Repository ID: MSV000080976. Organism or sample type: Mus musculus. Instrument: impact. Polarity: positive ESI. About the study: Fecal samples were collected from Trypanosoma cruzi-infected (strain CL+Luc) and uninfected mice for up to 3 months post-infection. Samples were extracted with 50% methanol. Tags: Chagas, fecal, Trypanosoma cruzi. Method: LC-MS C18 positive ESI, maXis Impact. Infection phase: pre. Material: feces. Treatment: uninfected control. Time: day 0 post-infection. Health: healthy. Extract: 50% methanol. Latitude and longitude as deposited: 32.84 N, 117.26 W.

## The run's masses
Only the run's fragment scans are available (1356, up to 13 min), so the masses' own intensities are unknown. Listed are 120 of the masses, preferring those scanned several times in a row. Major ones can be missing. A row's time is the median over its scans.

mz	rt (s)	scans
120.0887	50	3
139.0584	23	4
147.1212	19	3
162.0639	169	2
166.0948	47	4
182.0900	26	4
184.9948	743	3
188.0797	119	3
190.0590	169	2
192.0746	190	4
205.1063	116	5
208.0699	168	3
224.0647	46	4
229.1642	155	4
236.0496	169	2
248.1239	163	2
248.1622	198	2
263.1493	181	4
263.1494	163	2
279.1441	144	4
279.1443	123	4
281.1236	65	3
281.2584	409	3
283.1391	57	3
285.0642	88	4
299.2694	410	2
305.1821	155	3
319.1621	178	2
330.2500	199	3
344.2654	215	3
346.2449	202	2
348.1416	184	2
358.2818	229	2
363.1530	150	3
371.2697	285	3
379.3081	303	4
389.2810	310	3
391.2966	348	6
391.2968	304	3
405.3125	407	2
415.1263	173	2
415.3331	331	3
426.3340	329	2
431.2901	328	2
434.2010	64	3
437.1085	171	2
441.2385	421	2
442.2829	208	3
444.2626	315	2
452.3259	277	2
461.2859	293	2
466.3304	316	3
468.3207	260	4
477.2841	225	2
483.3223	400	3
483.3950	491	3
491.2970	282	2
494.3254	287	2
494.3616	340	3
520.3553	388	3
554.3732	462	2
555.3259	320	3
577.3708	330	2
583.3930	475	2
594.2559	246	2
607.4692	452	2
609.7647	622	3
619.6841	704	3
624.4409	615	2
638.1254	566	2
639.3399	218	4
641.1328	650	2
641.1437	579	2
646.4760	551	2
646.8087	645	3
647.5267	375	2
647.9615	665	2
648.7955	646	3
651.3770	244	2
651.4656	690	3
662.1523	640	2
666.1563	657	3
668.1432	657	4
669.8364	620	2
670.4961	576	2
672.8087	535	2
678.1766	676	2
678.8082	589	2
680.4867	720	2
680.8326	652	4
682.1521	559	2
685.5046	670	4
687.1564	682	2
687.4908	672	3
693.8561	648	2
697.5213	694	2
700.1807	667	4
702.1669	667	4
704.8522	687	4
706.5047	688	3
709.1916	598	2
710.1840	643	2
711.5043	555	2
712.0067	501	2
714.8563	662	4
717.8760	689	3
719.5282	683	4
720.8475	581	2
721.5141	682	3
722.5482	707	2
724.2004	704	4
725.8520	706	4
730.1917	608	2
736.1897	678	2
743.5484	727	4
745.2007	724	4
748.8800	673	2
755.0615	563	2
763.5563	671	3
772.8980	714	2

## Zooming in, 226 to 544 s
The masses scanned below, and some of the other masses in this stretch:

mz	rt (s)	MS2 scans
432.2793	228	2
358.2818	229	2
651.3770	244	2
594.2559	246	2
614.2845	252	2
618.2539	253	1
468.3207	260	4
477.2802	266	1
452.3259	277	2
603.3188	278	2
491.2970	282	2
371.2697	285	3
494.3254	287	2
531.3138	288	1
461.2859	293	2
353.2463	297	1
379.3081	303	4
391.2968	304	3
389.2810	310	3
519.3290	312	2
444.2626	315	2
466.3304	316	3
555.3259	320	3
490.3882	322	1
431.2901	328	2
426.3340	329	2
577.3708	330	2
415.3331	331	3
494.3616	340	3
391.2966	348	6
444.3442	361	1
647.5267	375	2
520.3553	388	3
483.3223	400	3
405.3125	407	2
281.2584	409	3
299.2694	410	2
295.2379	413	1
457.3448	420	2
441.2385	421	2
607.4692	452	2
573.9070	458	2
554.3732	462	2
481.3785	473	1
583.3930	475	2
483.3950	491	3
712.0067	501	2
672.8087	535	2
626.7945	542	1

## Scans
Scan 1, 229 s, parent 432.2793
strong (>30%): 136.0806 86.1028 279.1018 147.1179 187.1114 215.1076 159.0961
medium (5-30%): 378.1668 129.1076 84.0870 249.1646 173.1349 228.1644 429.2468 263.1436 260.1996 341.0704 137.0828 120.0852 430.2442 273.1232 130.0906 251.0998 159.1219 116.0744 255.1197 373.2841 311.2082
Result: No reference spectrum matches. No confident formula. Fragments with one fitting formula: 147.1179 C11H15+.

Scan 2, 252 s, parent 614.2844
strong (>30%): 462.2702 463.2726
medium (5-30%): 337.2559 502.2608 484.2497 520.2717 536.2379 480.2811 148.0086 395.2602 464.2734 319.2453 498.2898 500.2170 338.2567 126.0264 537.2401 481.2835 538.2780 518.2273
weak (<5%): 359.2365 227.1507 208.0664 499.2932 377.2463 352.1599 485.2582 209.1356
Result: Best ion formula, uncertain: C26H49N2O10S2+. The selected precursor is its M+1 isotope peak. (p = 0.60)

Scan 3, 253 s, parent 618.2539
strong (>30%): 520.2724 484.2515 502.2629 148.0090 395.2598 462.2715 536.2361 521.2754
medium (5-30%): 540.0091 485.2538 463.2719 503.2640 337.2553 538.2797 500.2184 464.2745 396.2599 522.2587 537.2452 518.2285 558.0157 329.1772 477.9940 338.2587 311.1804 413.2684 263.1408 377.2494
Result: Best ion formula, uncertain: C26H46NNaO10PS+. (p = 0.56).
Ranked candidates for C26H46NO10PS [M+Na]+: CC(CCC(=O)NCCS(=O)(=O)O)C1CCC2C3C(O)CC4CC(OP(=O)(O)O)CCC4(C)C3CC(O)C12C 17%; something else 83%
Annotated peaks: 520.2724 = C26H43NNaO6S+ (H3PO4 lost)

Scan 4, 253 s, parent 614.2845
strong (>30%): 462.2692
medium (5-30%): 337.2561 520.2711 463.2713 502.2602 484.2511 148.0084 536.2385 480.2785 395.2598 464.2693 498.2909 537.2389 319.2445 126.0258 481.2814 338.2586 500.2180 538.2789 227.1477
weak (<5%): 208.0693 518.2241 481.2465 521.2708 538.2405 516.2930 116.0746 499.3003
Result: Best ion formula, uncertain: C26H49N2O10S2+. The selected precursor is its M+1 isotope peak. (p = 0.58)

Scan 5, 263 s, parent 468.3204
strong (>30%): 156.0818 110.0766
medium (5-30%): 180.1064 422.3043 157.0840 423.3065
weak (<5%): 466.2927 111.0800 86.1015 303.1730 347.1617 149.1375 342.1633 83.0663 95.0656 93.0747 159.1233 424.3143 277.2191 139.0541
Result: [M+H]+ of C28H41N3O3; a weak lead is CCC=CCC=CCC=CCC=CCC=CCCCCCC(=O)NC(Cc1ncc[nH]1)C(=O)O or something close to it. A better scan would help confirm this. (p = 0.52).
Ranked candidates for C28H41N3O3 [M+H]+: CCC=CCC=CCC=CCC=CCC=CCCCCCC(=O)NC(Cc1ncc[nH]1)C(=O)O 15%; something else 85%
Annotated peaks: 156.0818 = C11H10N+

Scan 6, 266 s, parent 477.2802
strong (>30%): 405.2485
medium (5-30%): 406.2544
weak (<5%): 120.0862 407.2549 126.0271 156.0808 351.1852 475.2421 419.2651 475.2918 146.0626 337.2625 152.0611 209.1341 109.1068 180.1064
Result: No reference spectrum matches. Candidate ion formulas, none certain: C26H41N2O4S+ 0.12.

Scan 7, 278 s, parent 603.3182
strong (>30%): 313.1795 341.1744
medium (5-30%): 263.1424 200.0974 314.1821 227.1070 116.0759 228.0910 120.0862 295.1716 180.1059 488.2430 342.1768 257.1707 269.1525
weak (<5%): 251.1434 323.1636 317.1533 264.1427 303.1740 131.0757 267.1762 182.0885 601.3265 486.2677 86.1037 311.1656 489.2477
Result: Likely formula C34H42N4O6 ([M+H]+, ion C34H43N4O6+). A better scan would help confirm this. (p = 0.71).
Annotated peaks: 227.1070 = C15H15O2+; 251.1434 = C18H19O+; 269.1525 = C13H21N2O4+; 295.1716 = C20H23O2+; 488.2430 = C30H34NO5+ (C4H9N3O lost)

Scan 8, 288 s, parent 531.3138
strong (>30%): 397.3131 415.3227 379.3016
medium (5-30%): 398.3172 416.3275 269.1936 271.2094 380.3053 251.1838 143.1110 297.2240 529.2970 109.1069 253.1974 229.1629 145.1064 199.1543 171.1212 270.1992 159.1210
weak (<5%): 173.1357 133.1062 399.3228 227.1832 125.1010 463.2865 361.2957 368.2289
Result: Best ion formula, uncertain: C27H48O8P+. A better scan would help confirm this.

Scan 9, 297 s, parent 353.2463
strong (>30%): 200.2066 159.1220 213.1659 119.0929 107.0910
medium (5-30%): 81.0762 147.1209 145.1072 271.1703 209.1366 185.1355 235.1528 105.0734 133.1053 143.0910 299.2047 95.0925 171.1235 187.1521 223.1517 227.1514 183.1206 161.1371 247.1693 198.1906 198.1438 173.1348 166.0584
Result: Best ion formula, uncertain: C24H33O2+. A better scan would help confirm this. Much of the strong signal is not assigned to this ion.

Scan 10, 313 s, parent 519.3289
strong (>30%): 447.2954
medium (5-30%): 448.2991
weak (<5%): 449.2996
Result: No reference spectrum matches. Candidate ion formulas, none certain: C29H47N2O4S+ 0.11.

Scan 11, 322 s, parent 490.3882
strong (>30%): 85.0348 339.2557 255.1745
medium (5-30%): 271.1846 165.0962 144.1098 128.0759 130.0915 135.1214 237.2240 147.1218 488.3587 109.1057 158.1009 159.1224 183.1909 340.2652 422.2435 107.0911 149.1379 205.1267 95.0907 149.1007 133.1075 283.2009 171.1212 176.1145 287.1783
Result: Best ion formula, uncertain: C30H52NO4+. A better scan would help confirm this.

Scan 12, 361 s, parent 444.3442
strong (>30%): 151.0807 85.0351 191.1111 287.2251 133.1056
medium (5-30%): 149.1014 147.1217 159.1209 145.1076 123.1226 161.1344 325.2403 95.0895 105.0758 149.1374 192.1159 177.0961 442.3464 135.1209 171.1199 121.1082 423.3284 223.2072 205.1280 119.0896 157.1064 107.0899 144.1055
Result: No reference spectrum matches. No confident formula. Fragments with one fitting formula: 161.1344 C12H17+.

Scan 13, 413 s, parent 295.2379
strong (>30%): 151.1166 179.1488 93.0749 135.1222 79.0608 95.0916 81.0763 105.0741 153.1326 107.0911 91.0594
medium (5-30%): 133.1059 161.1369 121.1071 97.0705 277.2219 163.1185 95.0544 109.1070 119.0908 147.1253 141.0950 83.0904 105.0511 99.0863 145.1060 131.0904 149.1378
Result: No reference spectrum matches. No confident formula. Fragments with one fitting formula: 147.1253 C5H15N4O+.

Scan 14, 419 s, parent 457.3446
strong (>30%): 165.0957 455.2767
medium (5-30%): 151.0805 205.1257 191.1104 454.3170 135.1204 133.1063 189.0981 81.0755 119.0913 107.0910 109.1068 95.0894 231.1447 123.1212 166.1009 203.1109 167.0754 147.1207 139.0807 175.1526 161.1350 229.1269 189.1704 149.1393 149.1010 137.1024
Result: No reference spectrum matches. No confident formula. Fragments with one fitting formula: 149.1393 C5H17N4O+.

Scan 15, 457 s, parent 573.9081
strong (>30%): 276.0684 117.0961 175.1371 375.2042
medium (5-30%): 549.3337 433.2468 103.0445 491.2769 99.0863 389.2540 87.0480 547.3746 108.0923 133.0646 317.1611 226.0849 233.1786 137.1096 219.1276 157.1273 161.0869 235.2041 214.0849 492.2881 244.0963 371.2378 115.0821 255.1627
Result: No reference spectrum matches. No confident formula. Fragments with one fitting formula: 137.1096 C8H13N2+.

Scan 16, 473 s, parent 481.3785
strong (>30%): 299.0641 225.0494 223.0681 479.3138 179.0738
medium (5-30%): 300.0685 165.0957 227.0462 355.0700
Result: Reads as siloxane background ion. (p = 0.95)

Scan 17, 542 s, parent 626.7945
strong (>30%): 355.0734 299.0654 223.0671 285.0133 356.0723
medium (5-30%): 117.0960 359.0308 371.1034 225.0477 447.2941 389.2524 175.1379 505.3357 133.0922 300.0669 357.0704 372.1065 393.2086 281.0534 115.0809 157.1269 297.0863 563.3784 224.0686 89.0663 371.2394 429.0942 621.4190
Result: Reads as siloxane background ion. (p = 0.95)

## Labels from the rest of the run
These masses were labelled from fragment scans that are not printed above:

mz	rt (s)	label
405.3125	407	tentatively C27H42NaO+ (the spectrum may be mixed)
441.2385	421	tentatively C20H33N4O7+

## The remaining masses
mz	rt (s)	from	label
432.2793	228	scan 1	unknown
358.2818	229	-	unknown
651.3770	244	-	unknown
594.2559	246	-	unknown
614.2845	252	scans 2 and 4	perhaps an isotope peak of C26H49N2O10S2+
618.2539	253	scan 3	tentatively C26H46NNaO10PS+
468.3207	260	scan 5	tentatively CCC=CCC=CCC=CCC=CCC=CCCCCCC(=O)NC(Cc1ncc[nH]1)C(=O)O or an isomer, C28H41N3O3 [M+H]+
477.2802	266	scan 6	unknown
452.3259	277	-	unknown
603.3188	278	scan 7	probably C34H42N4O6 [M+H]+
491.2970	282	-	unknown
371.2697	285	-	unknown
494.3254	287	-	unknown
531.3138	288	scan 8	tentatively C27H48O8P+
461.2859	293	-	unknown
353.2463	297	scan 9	tentatively C24H33O2+ (the spectrum may be mixed)
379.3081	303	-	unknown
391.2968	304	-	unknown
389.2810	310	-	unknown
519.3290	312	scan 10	unknown
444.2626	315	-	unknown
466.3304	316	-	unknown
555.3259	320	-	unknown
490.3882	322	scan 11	tentatively C30H52NO4+
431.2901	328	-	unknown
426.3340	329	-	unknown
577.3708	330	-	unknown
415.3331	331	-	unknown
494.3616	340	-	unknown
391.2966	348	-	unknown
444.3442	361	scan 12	unknown
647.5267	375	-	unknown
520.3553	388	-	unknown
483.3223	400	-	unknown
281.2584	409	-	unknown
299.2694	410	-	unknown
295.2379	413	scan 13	unknown
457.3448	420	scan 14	unknown
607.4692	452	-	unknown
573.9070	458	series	likely an ethoxylated polymer, one of a series 44.026 Da apart in neutral mass
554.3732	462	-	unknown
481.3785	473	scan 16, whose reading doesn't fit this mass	unknown
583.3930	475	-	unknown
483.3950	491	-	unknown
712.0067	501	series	likely an ethoxylated polymer, one of a series 44.026 Da apart in neutral mass
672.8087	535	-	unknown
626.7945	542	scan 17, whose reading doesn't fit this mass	unknown